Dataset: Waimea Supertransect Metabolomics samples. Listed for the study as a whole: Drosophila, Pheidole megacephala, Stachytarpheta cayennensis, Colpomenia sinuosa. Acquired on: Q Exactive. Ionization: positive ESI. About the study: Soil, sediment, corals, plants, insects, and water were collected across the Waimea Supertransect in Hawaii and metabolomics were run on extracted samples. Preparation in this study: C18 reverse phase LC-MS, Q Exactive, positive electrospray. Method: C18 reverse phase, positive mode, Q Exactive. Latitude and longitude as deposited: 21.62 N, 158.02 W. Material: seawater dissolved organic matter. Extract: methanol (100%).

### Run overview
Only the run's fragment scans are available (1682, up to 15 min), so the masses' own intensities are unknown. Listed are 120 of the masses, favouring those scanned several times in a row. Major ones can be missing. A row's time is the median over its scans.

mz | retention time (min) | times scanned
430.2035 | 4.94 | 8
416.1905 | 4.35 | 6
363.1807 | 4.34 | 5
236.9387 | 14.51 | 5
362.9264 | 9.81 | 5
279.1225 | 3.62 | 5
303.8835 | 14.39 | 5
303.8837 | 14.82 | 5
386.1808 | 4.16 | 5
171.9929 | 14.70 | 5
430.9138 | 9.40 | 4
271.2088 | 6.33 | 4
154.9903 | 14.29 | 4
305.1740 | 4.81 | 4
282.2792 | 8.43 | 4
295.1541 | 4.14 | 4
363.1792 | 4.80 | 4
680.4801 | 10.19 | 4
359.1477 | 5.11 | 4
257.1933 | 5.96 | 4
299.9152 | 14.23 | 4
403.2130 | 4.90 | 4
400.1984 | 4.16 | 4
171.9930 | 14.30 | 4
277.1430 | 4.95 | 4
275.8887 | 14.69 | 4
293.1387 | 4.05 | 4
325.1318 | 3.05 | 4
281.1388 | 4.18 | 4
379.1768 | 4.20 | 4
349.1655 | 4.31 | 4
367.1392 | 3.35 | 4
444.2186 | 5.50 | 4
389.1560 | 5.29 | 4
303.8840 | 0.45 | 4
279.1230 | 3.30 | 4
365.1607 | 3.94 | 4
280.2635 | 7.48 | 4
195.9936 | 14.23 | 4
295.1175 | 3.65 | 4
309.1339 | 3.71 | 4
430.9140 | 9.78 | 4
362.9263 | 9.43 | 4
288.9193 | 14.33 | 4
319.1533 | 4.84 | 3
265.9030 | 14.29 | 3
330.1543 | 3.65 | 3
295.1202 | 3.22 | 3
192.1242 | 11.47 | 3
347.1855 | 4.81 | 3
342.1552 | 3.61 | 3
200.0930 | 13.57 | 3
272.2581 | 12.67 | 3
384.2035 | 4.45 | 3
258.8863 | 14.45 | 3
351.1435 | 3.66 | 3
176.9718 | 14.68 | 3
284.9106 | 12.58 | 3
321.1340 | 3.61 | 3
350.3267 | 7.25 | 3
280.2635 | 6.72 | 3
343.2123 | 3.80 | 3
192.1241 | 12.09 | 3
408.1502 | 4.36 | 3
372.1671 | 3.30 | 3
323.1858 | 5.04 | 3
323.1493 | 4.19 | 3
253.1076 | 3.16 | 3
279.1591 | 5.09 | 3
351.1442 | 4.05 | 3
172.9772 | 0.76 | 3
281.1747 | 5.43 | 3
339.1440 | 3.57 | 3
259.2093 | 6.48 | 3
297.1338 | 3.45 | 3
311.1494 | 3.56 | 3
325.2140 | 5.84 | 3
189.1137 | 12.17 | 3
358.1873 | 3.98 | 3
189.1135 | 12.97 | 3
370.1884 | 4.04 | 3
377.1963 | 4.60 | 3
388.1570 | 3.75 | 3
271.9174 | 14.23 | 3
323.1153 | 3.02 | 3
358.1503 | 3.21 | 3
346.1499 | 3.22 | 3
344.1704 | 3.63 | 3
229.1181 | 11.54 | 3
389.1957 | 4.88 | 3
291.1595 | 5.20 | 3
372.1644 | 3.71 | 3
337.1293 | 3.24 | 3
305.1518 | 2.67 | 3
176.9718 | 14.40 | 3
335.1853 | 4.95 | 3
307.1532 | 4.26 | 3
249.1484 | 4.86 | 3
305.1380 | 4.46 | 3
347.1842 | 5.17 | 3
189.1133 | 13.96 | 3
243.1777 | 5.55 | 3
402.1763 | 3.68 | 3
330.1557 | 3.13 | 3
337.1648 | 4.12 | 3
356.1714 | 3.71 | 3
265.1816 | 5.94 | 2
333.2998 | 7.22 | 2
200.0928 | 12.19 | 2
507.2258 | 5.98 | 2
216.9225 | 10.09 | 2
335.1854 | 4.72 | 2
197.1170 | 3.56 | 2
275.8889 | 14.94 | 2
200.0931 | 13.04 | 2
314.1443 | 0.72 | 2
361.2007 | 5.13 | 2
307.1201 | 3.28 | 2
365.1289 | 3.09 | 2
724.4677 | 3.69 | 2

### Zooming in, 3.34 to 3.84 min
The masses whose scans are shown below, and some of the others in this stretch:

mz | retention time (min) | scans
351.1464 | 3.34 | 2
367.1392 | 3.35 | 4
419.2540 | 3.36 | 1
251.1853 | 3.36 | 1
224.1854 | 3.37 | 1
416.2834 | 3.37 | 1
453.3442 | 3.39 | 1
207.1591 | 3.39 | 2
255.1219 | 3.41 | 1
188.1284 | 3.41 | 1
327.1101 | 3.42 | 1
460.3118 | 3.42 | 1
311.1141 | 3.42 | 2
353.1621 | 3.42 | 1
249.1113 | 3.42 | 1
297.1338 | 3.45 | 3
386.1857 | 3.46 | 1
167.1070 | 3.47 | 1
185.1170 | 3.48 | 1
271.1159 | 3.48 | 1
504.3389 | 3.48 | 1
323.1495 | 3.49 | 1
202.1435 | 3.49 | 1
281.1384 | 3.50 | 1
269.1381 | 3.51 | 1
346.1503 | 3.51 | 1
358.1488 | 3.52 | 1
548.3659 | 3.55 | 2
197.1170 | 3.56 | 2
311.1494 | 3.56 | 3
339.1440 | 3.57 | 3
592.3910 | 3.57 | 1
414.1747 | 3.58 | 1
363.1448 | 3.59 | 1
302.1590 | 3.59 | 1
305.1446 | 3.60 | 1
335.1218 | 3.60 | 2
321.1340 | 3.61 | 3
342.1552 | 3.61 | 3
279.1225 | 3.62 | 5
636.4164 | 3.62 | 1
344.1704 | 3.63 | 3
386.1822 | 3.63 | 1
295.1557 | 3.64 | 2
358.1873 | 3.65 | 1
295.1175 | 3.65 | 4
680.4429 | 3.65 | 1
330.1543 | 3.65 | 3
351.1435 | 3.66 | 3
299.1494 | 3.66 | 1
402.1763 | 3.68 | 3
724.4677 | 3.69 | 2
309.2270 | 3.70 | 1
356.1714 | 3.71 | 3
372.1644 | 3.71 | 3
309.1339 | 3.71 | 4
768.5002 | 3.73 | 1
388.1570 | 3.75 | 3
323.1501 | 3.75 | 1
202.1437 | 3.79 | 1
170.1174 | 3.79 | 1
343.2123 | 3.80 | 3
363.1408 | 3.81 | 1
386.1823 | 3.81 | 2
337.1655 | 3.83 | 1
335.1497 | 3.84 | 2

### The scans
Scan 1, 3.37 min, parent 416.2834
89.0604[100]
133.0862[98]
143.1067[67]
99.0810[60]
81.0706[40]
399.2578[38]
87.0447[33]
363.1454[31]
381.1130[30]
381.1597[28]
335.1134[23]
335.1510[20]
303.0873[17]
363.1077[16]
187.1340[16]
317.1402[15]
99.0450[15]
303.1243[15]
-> Ion C18H42NO9+, likely [M+NH4]+ of C18H38O9; structure open.
Annotated peaks:
  399.2578: C18H39O9+ (NH3 lost)
  187.1340: C10H19O3+
  143.1067: C8H15O2+
  133.0862: C6H13O3+
  99.0810: C6H11O+
  99.0450: C5H7O2+
  89.0604: C4H9O2+
  87.0447: C4H7O2+
  81.0706: C6H9+

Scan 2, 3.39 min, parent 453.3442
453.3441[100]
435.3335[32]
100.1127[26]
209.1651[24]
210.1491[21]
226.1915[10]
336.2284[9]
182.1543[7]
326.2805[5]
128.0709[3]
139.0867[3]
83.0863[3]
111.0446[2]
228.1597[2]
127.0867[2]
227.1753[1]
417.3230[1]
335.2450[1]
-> The ion is C24H45N4O4+. Class: Lactams.
Annotated peaks:
  453.3441: C24H45N4O4+ (precursor)
  435.3335: C24H43N4O3+ (H2O lost)
  417.3230: C24H41N4O2+ (2 H2O lost)
  336.2284: C18H30N3O3+
  335.2450: C18H31N4O2+
  326.2805: C18H36N3O2+
  228.1597: C12H22NO3+
  227.1753: C12H23N2O2+
  226.1915: C12H24N3O+
  210.1491: C12H20NO2+
  209.1651: C12H21N2O+
  182.1543: C11H20NO+
  139.0867: C7H11N2O+
  128.0709: C6H10NO2+
  127.0867: C6H11N2O+
  111.0446: C6H7O2+
  100.1127: C6H14N+
  83.0863: C6H11+

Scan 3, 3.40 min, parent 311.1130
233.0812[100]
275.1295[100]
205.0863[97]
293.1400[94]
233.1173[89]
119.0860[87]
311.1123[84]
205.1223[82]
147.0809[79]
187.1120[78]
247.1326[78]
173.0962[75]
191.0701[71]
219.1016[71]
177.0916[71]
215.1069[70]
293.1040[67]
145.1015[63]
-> The ion is C15H19O7+. This ion alone may not settle the call.
Annotated peaks:
  311.1123: C15H19O7+ (precursor)
  293.1040: C15H17O6+ (H2O lost)
  233.1173: C14H17O3+ (CH2O4 lost)
  233.0812: C13H13O4+ (C2H6O3 lost)
  219.1016: C13H15O3+ (C2H4O4 lost)
  215.1069: C14H15O2+ (CH4O5 lost)
  205.1223: C13H17O2+
  205.0863: C12H13O3+
  191.0701: C11H11O3+
  187.1120: C13H15O+
  177.0916: C11H13O2+
  173.0962: C12H13O+
  147.0809: C10H11O+
  145.1015: C11H13+
  119.0860: C9H11+

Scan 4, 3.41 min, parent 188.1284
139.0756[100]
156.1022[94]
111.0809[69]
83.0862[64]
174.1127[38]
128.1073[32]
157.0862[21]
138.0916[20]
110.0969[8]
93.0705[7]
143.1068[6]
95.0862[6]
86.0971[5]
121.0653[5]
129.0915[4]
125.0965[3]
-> Ion C9H18NO3+, likely [M+H]+ of C9H17NO3; structure open. Class: Fatty Acyls.
Annotated peaks:
  174.1127: C8H16NO3+ (CH2 lost)
  157.0862: C8H13O3+ (CH5N lost)
  156.1022: C8H14NO2+ (CH4O lost)
  143.1068: C8H15O2+ (CH3NO lost)
  139.0756: C8H11O2+
  138.0916: C8H12NO+
  128.1073: C7H14NO+ (C2H4O2 lost)
  121.0653: C8H9O+
  111.0809: C7H11O+ (C2H7NO2 lost)
  110.0969: C7H12N+ (C2H6O3 lost)
  95.0862: C7H11+ (C2H7NO3 lost)
  93.0705: C7H9+
  86.0971: C5H12N+
  83.0862: C6H11+
Ranked candidates for C9H17NO3 [M+H]+:
  methyl 8-amino-8-oxooctanoate, COC(=O)CCCCCCC(N)=O, p=0.35
  9-amino-9-oxononanoic acid, NC(=O)CCCCCCCC(=O)O, p=0.04
  other, p=0.61

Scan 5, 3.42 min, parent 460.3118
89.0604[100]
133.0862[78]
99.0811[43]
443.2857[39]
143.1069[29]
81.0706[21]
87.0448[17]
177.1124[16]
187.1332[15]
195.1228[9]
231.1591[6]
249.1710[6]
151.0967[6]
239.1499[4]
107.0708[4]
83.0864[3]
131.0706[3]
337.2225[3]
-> Ion C20H46NO10+, likely [M+NH4]+ of C20H42O10; structure open. Class: Organooxygen compounds.
Annotated peaks:
  443.2857: C20H43O10+ (NH3 lost)
  249.1710: C12H25O5+
  239.1499: C10H23O6+
  231.1591: C12H23O4+
  195.1228: C8H19O5+
  187.1332: C10H19O3+
  177.1124: C8H17O4+
  151.0967: C6H15O4+
  143.1069: C8H15O2+
  133.0862: C6H13O3+
  107.0708: C4H11O3+
  99.0811: C6H11O+
  89.0604: C4H9O2+
  87.0448: C4H7O2+
  81.0706: C6H9+

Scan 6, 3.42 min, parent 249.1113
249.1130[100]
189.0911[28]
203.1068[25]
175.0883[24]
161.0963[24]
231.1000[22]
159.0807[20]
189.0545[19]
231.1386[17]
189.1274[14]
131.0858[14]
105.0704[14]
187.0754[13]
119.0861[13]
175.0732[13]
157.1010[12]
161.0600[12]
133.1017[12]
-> The ion is C14H17O4+.
Annotated peaks:
  249.1130: C14H17O4+ (precursor)
  203.1068: C13H15O2+ (CH2O2 lost)
  189.0911: C12H13O2+ (C2H4O2 lost)
  189.0545: C11H9O3+ (C3H8O lost)
  187.0754: C12H11O2+ (C2H6O2 lost)
  161.0963: C11H13O+ (C3H4O3 lost)
  161.0600: C10H9O2+ (C4H8O2 lost)
  159.0807: C11H11O+ (C3H6O3 lost)
  157.1010: C12H13+ (C2H4O4 lost)
  133.1017: C10H13+
  131.0858: C10H11+
  119.0861: C9H11+
  105.0704: C8H9+

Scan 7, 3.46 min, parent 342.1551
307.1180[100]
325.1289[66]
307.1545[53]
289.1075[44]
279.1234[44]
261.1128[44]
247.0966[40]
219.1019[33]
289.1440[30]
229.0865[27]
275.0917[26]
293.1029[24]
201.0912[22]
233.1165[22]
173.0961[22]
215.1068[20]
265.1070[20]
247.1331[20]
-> Ion C16H24NO7+, likely [M+NH4]+ of C16H20O7; structure open.
Annotated peaks:
  325.1289: C16H21O7+ (NH3 lost)
  307.1180: C16H19O6+ (H2O + NH3 lost)
  293.1029: C15H17O6+
  289.1075: C16H17O5+ (2 H2O + NH3 lost)
  279.1234: C15H19O5+ (CH5NO2 lost)
  275.0917: C15H15O5+
  265.1070: C14H17O5+ (C2H7NO2 lost)
  261.1128: C15H17O4+
  247.1331: C15H19O3+ (CH5NO4 lost)
  247.0966: C14H15O4+
  233.1165: C14H17O3+
  229.0865: C14H13O3+
  219.1019: C13H15O3+
  215.1068: C14H15O2+
  201.0912: C13H13O2+
  173.0961: C12H13O+

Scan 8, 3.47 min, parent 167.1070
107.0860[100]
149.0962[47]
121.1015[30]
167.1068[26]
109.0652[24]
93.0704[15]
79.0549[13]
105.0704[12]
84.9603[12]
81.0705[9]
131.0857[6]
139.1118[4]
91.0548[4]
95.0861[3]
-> The ion is C10H15O2+. May be an in-source fragment.
Annotated peaks:
  167.1068: C10H15O2+ (precursor)
  149.0962: C10H13O+ (H2O lost)
  139.1118: C9H15O+ (CO lost)
  131.0857: C10H11+ (2 H2O lost)
  121.1015: C9H13+ (CH2O2 lost)
  109.0652: C7H9O+ (C3H6O lost)
  107.0860: C8H11+ (C2H4O2 lost)
  105.0704: C8H9+ (C2H6O2 lost)
  93.0704: C7H9+ (C3H6O2 lost)
  91.0548: C7H7+ (C3H8O2 lost)
  81.0705: C6H9+ (C4H6O2 lost)
  79.0549: C6H7+ (C4H8O2 lost)

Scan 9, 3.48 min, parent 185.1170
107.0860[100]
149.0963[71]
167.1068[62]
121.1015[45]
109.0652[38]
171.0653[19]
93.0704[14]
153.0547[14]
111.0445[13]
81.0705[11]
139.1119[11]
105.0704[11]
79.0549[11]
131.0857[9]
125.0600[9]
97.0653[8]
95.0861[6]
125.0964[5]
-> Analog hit: Loliolide | CC1(C)CC(O)CC2(C)OC(=O)C=C12 | [M+H]+ | delta -12.0000 | -C. Likely C10H16O3, observed as [M+H]+. The formula is firmer than the structure.
Annotated peaks:
  167.1068: C10H15O2+ (H2O lost)
  149.0963: C10H13O+ (2 H2O lost)
  139.1119: C9H15O+ (CH2O2 lost)
  131.0857: C10H11+ (3 H2O lost)
  125.0964: C8H13O+ (C2H4O2 lost)
  125.0600: C7H9O2+ (C3H8O lost)
  121.1015: C9H13+ (CH2O2 + H2O lost)
  111.0445: C6H7O2+ (C4H10O lost)
  109.0652: C7H9O+ (C3H8O2 lost)
  107.0860: C8H11+ (C2H6O3 lost)
  105.0704: C8H9+
  97.0653: C6H9O+ (C4H8O2 lost)
  95.0861: C7H11+ (C3H6O3 lost)
  93.0704: C7H9+ (C3H8O3 lost)
  81.0705: C6H9+
  79.0549: C6H7+

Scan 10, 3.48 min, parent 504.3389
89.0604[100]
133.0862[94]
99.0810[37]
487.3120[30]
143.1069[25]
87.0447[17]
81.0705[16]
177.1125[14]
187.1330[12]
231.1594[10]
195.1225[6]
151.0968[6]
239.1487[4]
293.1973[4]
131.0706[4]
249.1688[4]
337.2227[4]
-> Ion C22H50NO11+, likely [M+NH4]+ of C22H46O11; structure open. Class: Organooxygen compounds.
Annotated peaks:
  487.3120: C22H47O11+ (NH3 lost)
  239.1487: C10H23O6+
  231.1594: C12H23O4+
  195.1225: C8H19O5+
  187.1330: C10H19O3+
  177.1125: C8H17O4+
  151.0968: C6H15O4+
  143.1069: C8H15O2+
  133.0862: C6H13O3+
  99.0810: C6H11O+
  89.0604: C4H9O2+
  87.0447: C4H7O2+
  81.0705: C6H9+

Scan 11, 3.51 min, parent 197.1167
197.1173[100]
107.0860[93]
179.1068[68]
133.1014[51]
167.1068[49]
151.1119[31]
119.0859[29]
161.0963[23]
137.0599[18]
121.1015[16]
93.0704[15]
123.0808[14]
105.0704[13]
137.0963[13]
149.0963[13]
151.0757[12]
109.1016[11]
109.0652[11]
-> Ion C11H17O3+, likely [M+H]+ of C11H16O3; structure open.
Annotated peaks:
  197.1173: C11H17O3+ (precursor)
  179.1068: C11H15O2+ (H2O lost)
  167.1068: C10H15O2+ (CH2O lost)
  161.0963: C11H13O+ (2 H2O lost)
  151.1119: C10H15O+ (CH2O2 lost)
  151.0757: C9H11O2+ (C2H6O lost)
  149.0963: C10H13O+ (CH4O2 lost)
  137.0963: C9H13O+ (C2H4O2 lost)
  137.0599: C8H9O2+ (C3H8O lost)
  133.1014: C10H13+ (CH2O2 + H2O lost)
  123.0808: C8H11O+ (C3H6O2 lost)
  121.1015: C9H13+ (C2H4O3 lost)
  119.0859: C9H11+ (C2H6O3 lost)
  109.1016: C8H13+ (C3H4O3 lost)
  109.0652: C7H9O+ (C4H8O2 lost)
  107.0860: C8H11+ (C3H6O3 lost)
  105.0704: C8H9+ (C3H8O3 lost)
  93.0704: C7H9+

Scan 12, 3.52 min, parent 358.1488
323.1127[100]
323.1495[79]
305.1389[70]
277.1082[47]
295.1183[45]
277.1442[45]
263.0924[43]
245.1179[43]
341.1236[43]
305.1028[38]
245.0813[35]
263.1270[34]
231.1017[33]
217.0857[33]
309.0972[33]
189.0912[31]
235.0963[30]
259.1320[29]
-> Ion C16H24NO8+, likely [M+NH4]+ of C16H20O8; structure open.
Annotated peaks:
  341.1236: C16H21O8+ (NH3 lost)
  323.1127: C16H19O7+ (H2O + NH3 lost)
  309.0972: C15H17O7+
  305.1028: C16H17O6+ (2 H2O + NH3 lost)
  295.1183: C15H19O6+ (CH5NO2 lost)
  277.1082: C15H17O5+
  263.1270: C15H19O4+ (CH5NO4 lost)
  263.0924: C14H15O5+
  245.1179: C15H17O3+
  245.0813: C14H13O4+
  235.0963: C13H15O4+
  231.1017: C14H15O3+
  217.0857: C13H13O3+
  189.0912: C12H13O2+

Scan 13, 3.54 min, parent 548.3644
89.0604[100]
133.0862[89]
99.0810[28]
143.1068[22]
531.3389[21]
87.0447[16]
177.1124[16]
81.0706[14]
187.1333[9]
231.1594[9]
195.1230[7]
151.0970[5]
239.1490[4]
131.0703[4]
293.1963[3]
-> Ion C24H54NO12+, likely [M+NH4]+ of C24H50O12; structure open. Class: Organooxygen compounds.
Annotated peaks:
  531.3389: C24H51O12+ (NH3 lost)
  239.1490: C10H23O6+
  231.1594: C12H23O4+
  195.1230: C8H19O5+
  187.1333: C10H19O3+
  177.1124: C8H17O4+
  151.0970: C6H15O4+
  143.1068: C8H15O2+
  133.0862: C6H13O3+
  99.0810: C6H11O+
  89.0604: C4H9O2+
  87.0447: C4H7O2+
  81.0706: C6H9+

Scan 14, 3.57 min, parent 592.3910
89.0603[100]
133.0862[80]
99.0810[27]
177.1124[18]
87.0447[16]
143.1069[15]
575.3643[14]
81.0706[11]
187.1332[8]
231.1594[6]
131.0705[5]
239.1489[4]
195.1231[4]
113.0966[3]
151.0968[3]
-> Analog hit: dodecaethylene glycol | OCCOCCOCCOCCOCCOCCOCCOCCOCCOCCOCCOCCO | [M+NH4]+ | delta +28.0313 | +C2H4. Ion C26H58NO13+, neutral C26H54O13. The formula is firmer than the structure.
Annotated peaks:
  575.3643: C26H55O13+ (NH3 lost)
  177.1124: C8H17O4+
  133.0862: C6H13O3+
  131.0705: C6H11O3+
  89.0603: C4H9O2+
  87.0447: C4H7O2+

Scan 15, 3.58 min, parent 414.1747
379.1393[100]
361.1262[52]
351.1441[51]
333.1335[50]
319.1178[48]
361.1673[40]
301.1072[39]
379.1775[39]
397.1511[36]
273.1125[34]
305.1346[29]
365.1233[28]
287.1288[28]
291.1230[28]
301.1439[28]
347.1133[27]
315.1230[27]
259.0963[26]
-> Ion C19H28NO9+, likely [M+NH4]+ of C19H24O9; structure open.
Annotated peaks:
  397.1511: C19H25O9+ (NH3 lost)
  379.1393: C19H23O8+ (H2O + NH3 lost)
  365.1233: C18H21O8+
  351.1441: C18H23O7+ (CH5NO2 lost)
  347.1133: C18H19O7+
  333.1335: C18H21O6+
  319.1178: C17H19O6+
  315.1230: C18H19O5+
  301.1439: C18H21O4+
  301.1072: C17H17O5+
  291.1230: C16H19O5+
  287.1288: C17H19O4+
  273.1125: C16H17O4+

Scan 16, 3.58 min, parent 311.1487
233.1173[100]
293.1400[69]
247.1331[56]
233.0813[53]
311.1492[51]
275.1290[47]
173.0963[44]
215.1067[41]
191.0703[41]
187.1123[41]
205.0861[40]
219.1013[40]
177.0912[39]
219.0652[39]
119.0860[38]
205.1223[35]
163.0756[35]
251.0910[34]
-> Ion C16H23O6+, likely [M+H]+ of C16H22O6; structure open.
Annotated peaks:
  311.1492: C16H23O6+ (precursor)
  293.1400: C16H21O5+ (H2O lost)
  275.1290: C16H19O4+ (2 H2O lost)
  251.0910: C13H15O5+ (C3H8O lost)
  247.1331: C15H19O3+ (CH2O2 + H2O lost)
  233.1173: C14H17O3+ (C2H6O3 lost)
  233.0813: C13H13O4+
  219.1013: C13H15O3+ (C3H8O3 lost)
  215.1067: C14H15O2+
  205.1223: C13H17O2+
  205.0861: C12H13O3+
  191.0703: C11H11O3+
  187.1123: C13H15O+
  177.0912: C11H13O2+
  173.0963: C12H13O+
  163.0756: C10H11O2+
  119.0860: C9H11+

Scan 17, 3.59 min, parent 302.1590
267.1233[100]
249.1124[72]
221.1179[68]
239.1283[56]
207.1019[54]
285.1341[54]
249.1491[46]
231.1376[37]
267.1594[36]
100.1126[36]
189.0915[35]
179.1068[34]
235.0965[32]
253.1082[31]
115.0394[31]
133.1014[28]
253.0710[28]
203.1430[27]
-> The ion is C14H24NO6+.
Annotated peaks:
  285.1341: C14H21O6+ (NH3 lost)
  267.1233: C14H19O5+ (H2O + NH3 lost)
  253.1082: C13H17O5+
  249.1124: C14H17O4+ (2 H2O + NH3 lost)
  239.1283: C13H19O4+ (CH5NO2 lost)
  235.0965: C13H15O4+
  221.1179: C13H17O3+
  207.1019: C12H15O3+
  189.0915: C12H13O2+
  179.1068: C11H15O2+
  133.1014: C10H13+
  115.0394: C5H7O3+

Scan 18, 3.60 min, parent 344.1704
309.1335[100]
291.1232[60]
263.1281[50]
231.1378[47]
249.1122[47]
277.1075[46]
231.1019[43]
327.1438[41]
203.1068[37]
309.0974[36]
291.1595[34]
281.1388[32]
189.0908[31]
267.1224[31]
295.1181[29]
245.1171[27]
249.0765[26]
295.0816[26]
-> Ion C16H26NO7+, likely [M+NH4]+ of C16H22O7; structure open.
Annotated peaks:
  327.1438: C16H23O7+ (NH3 lost)
  309.1335: C16H21O6+ (H2O + NH3 lost)
  295.1181: C15H19O6+
  291.1232: C16H19O5+ (2 H2O + NH3 lost)
  281.1388: C15H21O5+ (CH5NO2 lost)
  277.1075: C15H17O5+
  267.1224: C14H19O5+ (C2H7NO2 lost)
  263.1281: C15H19O4+
  249.1122: C14H17O4+
  249.0765: C13H13O5+
  245.1171: C15H17O3+
  231.1378: C15H19O2+
  231.1019: C14H15O3+
  203.1068: C13H15O2+
  189.0908: C12H13O2+

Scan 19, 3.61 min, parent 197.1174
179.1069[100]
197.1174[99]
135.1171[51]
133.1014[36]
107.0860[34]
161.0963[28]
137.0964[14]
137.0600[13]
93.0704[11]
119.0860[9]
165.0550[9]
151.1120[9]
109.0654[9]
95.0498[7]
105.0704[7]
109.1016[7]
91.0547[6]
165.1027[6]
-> [M+H]+, C11H16O3, C12(C)CC(O)CC(C)(C)C1=CC(=O)O2, Loliolide [level 2] A positional isomer or stereoisomer could give the same spectrum. (Benzofurans).
Annotated peaks:
  197.1174: C11H17O3+ (precursor)
  179.1069: C11H15O2+ (H2O lost)
  161.0963: C11H13O+ (2 H2O lost)
  151.1120: C10H15O+ (CH2O2 lost)
  137.0964: C9H13O+ (C2H4O2 lost)
  137.0600: C8H9O2+ (C3H8O lost)
  135.1171: C10H15+ (CH2O3 lost)
  133.1014: C10H13+ (CH2O2 + H2O lost)
  119.0860: C9H11+ (C2H6O3 lost)
  109.1016: C8H13+ (C3H4O3 lost)
  109.0654: C7H9O+ (C4H8O2 lost)
  107.0860: C8H11+ (C3H6O3 lost)
  105.0704: C8H9+ (C3H8O3 lost)
  95.0498: C6H7O+
  93.0704: C7H9+
  91.0547: C7H7+

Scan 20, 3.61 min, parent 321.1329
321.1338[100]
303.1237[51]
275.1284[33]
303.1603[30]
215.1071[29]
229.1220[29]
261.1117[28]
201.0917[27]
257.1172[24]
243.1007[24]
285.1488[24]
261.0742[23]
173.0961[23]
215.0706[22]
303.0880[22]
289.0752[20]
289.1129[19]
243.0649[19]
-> The ion is C17H21O6+.
Annotated peaks:
  321.1338: C17H21O6+ (precursor)
  303.1237: C17H19O5+ (H2O lost)
  275.1284: C16H19O4+ (CH2O2 lost)
  261.1117: C15H17O4+ (C2H4O2 lost)
  257.1172: C16H17O3+ (CH2O2 + H2O lost)
  243.1007: C15H15O3+ (C2H6O3 lost)
  243.0649: C14H11O4+
  229.1220: C15H17O2+ (C2H4O4 lost)
  215.1071: C14H15O2+
  215.0706: C13H11O3+
  201.0917: C13H13O2+
  173.0961: C12H13O+

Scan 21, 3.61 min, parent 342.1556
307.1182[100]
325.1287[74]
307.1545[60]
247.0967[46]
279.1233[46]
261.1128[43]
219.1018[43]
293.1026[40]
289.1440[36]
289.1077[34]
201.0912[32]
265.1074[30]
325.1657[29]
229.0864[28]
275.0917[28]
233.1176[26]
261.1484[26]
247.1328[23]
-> Ion C16H24NO7+, likely [M+NH4]+ of C16H20O7; structure open.
Annotated peaks:
  325.1287: C16H21O7+ (NH3 lost)
  307.1182: C16H19O6+ (H2O + NH3 lost)
  293.1026: C15H17O6+
  289.1077: C16H17O5+ (2 H2O + NH3 lost)
  279.1233: C15H19O5+ (CH5NO2 lost)
  275.0917: C15H15O5+
  265.1074: C14H17O5+ (C2H7NO2 lost)
  261.1128: C15H17O4+
  247.1328: C15H19O3+ (CH5NO4 lost)
  247.0967: C14H15O4+
  233.1176: C14H17O3+
  229.0864: C14H13O3+
  219.1018: C13H15O3+
  201.0912: C13H13O2+

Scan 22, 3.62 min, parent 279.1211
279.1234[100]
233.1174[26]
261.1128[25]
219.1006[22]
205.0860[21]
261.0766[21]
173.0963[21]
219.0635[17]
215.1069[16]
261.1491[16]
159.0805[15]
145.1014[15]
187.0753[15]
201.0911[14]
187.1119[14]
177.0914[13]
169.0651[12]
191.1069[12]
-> The ion is C15H19O5+.
Annotated peaks:
  279.1234: C15H19O5+ (precursor)
  261.1128: C15H17O4+ (H2O lost)
  233.1174: C14H17O3+ (CH2O2 lost)
  215.1069: C14H15O2+ (CH2O2 + H2O lost)
  205.0860: C12H13O3+ (C3H6O2 lost)
  201.0911: C13H13O2+ (C2H6O3 lost)
  191.1069: C12H15O2+ (C3H4O3 lost)
  187.1119: C13H15O+ (C2H4O4 lost)
  187.0753: C12H11O2+ (C3H8O3 lost)
  177.0914: C11H13O2+
  173.0963: C12H13O+
  169.0651: C12H9O+
  159.0805: C11H11O+
  145.1014: C11H13+

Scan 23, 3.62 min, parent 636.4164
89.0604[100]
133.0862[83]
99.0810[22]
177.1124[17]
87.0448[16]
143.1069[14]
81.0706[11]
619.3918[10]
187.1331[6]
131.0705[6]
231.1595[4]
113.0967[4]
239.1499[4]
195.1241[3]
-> Ion C28H62NO14+, likely [M+NH4]+ of C28H58O14; structure open.
Annotated peaks:
  619.3918: C28H59O14+ (NH3 lost)
  231.1595: C12H23O4+
  187.1331: C10H19O3+
  177.1124: C8H17O4+
  143.1069: C8H15O2+
  133.0862: C6H13O3+
  131.0705: C6H11O3+
  113.0967: C7H13O+
  99.0810: C6H11O+
  89.0604: C4H9O2+
  87.0448: C4H7O2+
  81.0706: C6H9+

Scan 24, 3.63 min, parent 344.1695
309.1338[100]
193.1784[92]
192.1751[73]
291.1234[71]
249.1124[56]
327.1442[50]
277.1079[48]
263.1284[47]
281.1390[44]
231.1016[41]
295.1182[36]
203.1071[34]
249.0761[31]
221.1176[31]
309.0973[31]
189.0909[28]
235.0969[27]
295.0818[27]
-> The ion is C16H26NO7+.
Annotated peaks:
  327.1442: C16H23O7+ (NH3 lost)
  309.1338: C16H21O6+ (H2O + NH3 lost)
  295.1182: C15H19O6+
  291.1234: C16H19O5+ (2 H2O + NH3 lost)
  281.1390: C15H21O5+ (CH5NO2 lost)
  277.1079: C15H17O5+
  263.1284: C15H19O4+
  249.1124: C14H17O4+
  249.0761: C13H13O5+
  235.0969: C13H15O4+
  231.1016: C14H15O3+
  221.1176: C13H17O3+
  203.1071: C13H15O2+
  192.1751: C13H22N+
  189.0909: C12H13O2+

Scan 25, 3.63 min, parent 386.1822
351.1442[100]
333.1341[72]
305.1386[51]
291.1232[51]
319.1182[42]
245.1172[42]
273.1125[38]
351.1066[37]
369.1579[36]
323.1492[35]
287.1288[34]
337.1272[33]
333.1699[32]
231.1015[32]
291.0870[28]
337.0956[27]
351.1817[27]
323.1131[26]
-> Ion C18H28NO8+, likely [M+NH4]+ of C18H24O8; structure open.
Annotated peaks:
  369.1579: C18H25O8+ (NH3 lost)
  351.1442: C18H23O7+ (H2O + NH3 lost)
  337.1272: C17H21O7+
  333.1341: C18H21O6+ (2 H2O + NH3 lost)
  323.1492: C17H23O6+ (CH5NO2 lost)
  323.1131: C16H19O7+
  319.1182: C17H19O6+
  305.1386: C17H21O5+
  291.1232: C16H19O5+
  291.0870: C15H15O6+
  287.1288: C17H19O4+
  273.1125: C16H17O4+
  245.1172: C15H17O3+

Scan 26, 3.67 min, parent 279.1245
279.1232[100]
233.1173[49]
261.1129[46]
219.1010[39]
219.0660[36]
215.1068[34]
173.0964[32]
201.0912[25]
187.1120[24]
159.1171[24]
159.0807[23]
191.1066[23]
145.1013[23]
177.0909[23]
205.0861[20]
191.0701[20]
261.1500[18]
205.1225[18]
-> The ion is C15H19O5+.
Annotated peaks:
  279.1232: C15H19O5+ (precursor)
  261.1129: C15H17O4+ (H2O lost)
  233.1173: C14H17O3+ (CH2O2 lost)
  219.1010: C13H15O3+ (C2H4O2 lost)
  219.0660: C12H11O4+ (C3H8O lost)
  215.1068: C14H15O2+ (CH2O2 + H2O lost)
  205.1225: C13H17O2+ (C2H2O3 lost)
  205.0861: C12H13O3+ (C3H6O2 lost)
  201.0912: C13H13O2+ (C2H6O3 lost)
  191.1066: C12H15O2+ (C3H4O3 lost)
  191.0701: C11H11O3+ (C4H8O2 lost)
  187.1120: C13H15O+ (C2H4O4 lost)
  177.0909: C11H13O2+
  173.0964: C12H13O+
  159.1171: C12H15+
  159.0807: C11H11O+
  145.1013: C11H13+

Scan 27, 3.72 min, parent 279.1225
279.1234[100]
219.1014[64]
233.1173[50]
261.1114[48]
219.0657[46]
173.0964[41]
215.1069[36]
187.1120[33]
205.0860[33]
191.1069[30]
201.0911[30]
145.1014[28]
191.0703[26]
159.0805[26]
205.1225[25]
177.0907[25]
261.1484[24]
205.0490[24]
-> The ion is C15H19O5+.
Annotated peaks:
  279.1234: C15H19O5+ (precursor)
  261.1114: C15H17O4+ (H2O lost)
  233.1173: C14H17O3+ (CH2O2 lost)
  219.1014: C13H15O3+ (C2H4O2 lost)
  219.0657: C12H11O4+ (C3H8O lost)
  215.1069: C14H15O2+ (CH2O2 + H2O lost)
  205.1225: C13H17O2+ (C2H2O3 lost)
  205.0860: C12H13O3+ (C3H6O2 lost)
  205.0490: C11H9O4+ (C4H10O lost)
  201.0911: C13H13O2+ (C2H6O3 lost)
  191.1069: C12H15O2+ (C3H4O3 lost)
  191.0703: C11H11O3+ (C4H8O2 lost)
  187.1120: C13H15O+ (C2H4O4 lost)
  177.0907: C11H13O2+
  173.0964: C12H13O+
  159.0805: C11H11O+
  145.1014: C11H13+

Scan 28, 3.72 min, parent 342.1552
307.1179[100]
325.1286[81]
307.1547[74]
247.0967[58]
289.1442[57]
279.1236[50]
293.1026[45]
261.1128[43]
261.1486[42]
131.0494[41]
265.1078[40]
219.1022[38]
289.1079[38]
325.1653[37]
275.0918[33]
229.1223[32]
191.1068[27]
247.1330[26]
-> Ion C16H24NO7+, likely [M+NH4]+ of C16H20O7; structure open.
Annotated peaks:
  325.1286: C16H21O7+ (NH3 lost)
  307.1179: C16H19O6+ (H2O + NH3 lost)
  293.1026: C15H17O6+
  289.1079: C16H17O5+ (2 H2O + NH3 lost)
  279.1236: C15H19O5+ (CH5NO2 lost)
  275.0918: C15H15O5+
  265.1078: C14H17O5+ (C2H7NO2 lost)
  261.1128: C15H17O4+
  247.1330: C15H19O3+ (CH5NO4 lost)
  247.0967: C14H15O4+
  229.1223: C15H17O2+
  219.1022: C13H15O3+
  191.1068: C12H15O2+
  131.0494: C9H7O+

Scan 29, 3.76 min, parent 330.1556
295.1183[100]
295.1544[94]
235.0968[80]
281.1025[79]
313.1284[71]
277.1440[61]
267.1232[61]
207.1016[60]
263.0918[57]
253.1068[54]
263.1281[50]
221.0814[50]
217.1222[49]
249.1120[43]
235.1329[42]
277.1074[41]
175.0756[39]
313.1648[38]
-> Ion C15H24NO7+, likely [M+NH4]+ of C15H20O7; structure open.
Annotated peaks:
  313.1284: C15H21O7+ (NH3 lost)
  295.1183: C15H19O6+ (H2O + NH3 lost)
  281.1025: C14H17O6+
  277.1074: C15H17O5+ (2 H2O + NH3 lost)
  267.1232: C14H19O5+ (CH5NO2 lost)
  263.0918: C14H15O5+
  253.1068: C13H17O5+ (C2H7NO2 lost)
  249.1120: C14H17O4+
  235.1329: C14H19O3+ (CH5NO4 lost)
  235.0968: C13H15O4+
  221.0814: C12H13O4+
  217.1222: C14H17O2+
  207.1016: C12H15O3+
  175.0756: C11H11O2+

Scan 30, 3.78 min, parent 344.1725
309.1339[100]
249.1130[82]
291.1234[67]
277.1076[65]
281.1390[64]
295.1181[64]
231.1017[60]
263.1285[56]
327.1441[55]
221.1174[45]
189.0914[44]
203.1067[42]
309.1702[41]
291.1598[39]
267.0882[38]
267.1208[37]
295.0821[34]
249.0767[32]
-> Ion C16H26NO7+, likely [M+NH4]+ of C16H22O7; structure open.
Annotated peaks:
  327.1441: C16H23O7+ (NH3 lost)
  309.1339: C16H21O6+ (H2O + NH3 lost)
  295.1181: C15H19O6+
  291.1234: C16H19O5+ (2 H2O + NH3 lost)
  281.1390: C15H21O5+ (CH5NO2 lost)
  277.1076: C15H17O5+
  267.0882: C13H15O6+
  263.1285: C15H19O4+
  249.1130: C14H17O4+
  249.0767: C13H13O5+
  231.1017: C14H15O3+
  221.1174: C13H17O3+
  203.1067: C13H15O2+
  189.0914: C12H13O2+

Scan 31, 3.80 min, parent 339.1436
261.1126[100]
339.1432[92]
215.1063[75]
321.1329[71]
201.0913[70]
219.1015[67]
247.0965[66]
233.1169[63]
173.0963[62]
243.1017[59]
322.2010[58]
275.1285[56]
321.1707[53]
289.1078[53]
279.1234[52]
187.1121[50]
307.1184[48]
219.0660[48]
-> Ion C17H23O7+, likely [M+H]+ of C17H22O7; structure open.
Annotated peaks:
  339.1432: C17H23O7+ (precursor)
  321.1329: C17H21O6+ (H2O lost)
  307.1184: C16H19O6+ (CH4O lost)
  289.1078: C16H17O5+
  279.1234: C15H19O5+ (C2H4O2 lost)
  275.1285: C16H19O4+ (CH2O2 + H2O lost)
  261.1126: C15H17O4+ (C2H6O3 lost)
  247.0965: C14H15O4+ (C3H8O3 lost)
  243.1017: C15H15O3+
  233.1169: C14H17O3+
  219.1015: C13H15O3+
  219.0660: C12H11O4+
  215.1063: C14H15O2+
  201.0913: C13H13O2+
  187.1121: C13H15O+
  173.0963: C12H13O+

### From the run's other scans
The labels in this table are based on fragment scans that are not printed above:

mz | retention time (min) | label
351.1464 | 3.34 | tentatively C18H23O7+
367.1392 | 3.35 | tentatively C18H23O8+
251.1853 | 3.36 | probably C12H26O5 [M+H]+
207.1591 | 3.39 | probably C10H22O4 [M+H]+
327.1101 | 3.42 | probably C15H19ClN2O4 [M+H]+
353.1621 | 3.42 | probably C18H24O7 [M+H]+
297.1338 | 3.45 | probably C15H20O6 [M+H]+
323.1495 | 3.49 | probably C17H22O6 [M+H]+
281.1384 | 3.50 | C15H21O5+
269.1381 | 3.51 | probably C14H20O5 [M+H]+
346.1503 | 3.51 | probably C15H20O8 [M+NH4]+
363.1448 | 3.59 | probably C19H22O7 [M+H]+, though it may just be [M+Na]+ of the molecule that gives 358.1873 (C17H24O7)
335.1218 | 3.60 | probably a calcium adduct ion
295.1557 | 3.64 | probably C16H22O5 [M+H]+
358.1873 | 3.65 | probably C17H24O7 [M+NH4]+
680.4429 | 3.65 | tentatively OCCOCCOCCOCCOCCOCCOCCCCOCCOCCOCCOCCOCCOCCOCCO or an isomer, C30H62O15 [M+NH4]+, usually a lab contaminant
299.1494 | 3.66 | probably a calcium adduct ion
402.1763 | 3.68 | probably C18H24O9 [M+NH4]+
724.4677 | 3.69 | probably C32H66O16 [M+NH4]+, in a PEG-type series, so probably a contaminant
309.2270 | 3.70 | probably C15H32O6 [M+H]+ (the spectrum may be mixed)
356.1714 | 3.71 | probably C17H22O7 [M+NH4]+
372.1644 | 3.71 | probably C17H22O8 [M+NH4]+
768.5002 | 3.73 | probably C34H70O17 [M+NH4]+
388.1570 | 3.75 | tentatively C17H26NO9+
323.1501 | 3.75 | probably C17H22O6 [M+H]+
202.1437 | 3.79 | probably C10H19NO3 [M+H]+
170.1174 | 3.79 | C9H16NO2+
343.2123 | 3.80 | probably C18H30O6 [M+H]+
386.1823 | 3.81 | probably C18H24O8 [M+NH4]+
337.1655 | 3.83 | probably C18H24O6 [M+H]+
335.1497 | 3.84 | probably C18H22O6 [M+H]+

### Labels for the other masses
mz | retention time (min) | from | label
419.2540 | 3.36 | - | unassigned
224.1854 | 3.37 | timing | probably [M+NH4]+ of the molecule that gives 207.1591 (C10H22O4)
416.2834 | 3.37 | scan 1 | probably C18H38O9 [M+NH4]+, in a PEG-type series, so probably a contaminant
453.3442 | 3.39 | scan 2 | C24H45N4O4+
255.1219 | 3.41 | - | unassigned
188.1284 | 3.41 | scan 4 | probably C9H17NO3 [M+H]+
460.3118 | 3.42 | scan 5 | probably C20H42O10 [M+NH4]+, in a PEG-type series, so probably a contaminant
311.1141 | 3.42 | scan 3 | probably C15H19O7+
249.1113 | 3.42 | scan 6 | C14H17O4+
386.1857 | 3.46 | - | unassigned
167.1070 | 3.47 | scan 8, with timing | probably [M+H-H2O]+ of the molecule that gives 185.1170 (C10H16O3)
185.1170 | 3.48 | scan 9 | probably C10H16O3 [M+H]+
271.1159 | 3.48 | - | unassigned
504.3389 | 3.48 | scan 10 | probably C22H46O11 [M+NH4]+, in a PEG-type series, so probably a contaminant
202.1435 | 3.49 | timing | probably [M+NH4]+ of the molecule that gives 185.1170 (C10H16O3)
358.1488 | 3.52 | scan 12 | probably C16H20O8 [M+NH4]+
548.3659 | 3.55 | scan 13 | probably C24H50O12 [M+NH4]+, in a PEG-type series, so probably a contaminant
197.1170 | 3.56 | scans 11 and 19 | putatively Loliolide, C11H16O3 [M+H]+
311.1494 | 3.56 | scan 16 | probably C16H22O6 [M+H]+
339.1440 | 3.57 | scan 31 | probably C17H22O7 [M+H]+
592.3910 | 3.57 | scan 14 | probably C26H54O13 [M+NH4]+, in a PEG-type series, so probably a contaminant
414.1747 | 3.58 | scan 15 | probably C19H24O9 [M+NH4]+
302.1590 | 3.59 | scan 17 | C14H24NO6+
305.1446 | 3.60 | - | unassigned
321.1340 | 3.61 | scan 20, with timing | probably [M+H-H2O]+ of the molecule that gives 339.1440 (C17H22O7)
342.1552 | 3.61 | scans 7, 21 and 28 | probably C16H20O7 [M+NH4]+
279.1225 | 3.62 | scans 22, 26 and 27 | C15H19O5+
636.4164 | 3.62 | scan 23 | probably C28H58O14 [M+NH4]+, in a PEG-type series, so probably a contaminant
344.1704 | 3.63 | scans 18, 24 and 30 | probably C16H22O7 [M+NH4]+
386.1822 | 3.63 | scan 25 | probably C18H24O8 [M+NH4]+
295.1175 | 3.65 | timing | probably [M+H-H2O]+ of the molecule that gives 330.1543 (C15H20O7)
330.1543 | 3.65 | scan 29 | probably C15H20O7 [M+NH4]+
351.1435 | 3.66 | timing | probably [M+H-H2O]+ of the molecule that gives 386.1822 (C18H24O8)
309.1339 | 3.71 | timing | probably [M+H-H2O]+ of the molecule that gives 344.1704 (C16H22O7)
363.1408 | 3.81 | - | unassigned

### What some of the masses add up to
- At 3.39 min, 2 masses probably come from one molecule, C10H22O4: 207.1591 [M+H]+ and 224.1854 [M+NH4]+.
- At 3.48 min, 3 masses probably come from one molecule, C10H16O3: 185.1170 [M+H]+, 202.1435 [M+NH4]+ and 167.1070 [M+H-H2O]+.
- At 3.57 min, 2 masses probably come from one molecule, C17H22O7: 339.1440 [M+H]+ and 321.1340 [M+H-H2O]+.
- At 3.63 min, 2 masses probably come from one molecule, C16H22O7: 344.1704 [M+NH4]+ and 309.1339 [M+H-H2O]+.
- At 3.63 min, 2 masses probably come from one molecule, C18H24O8: 386.1822 [M+NH4]+ and 351.1435 [M+H-H2O]+.
- At 3.65 min, 2 masses probably come from one molecule, C15H20O7: 330.1543 [M+NH4]+ and 295.1175 [M+H-H2O]+.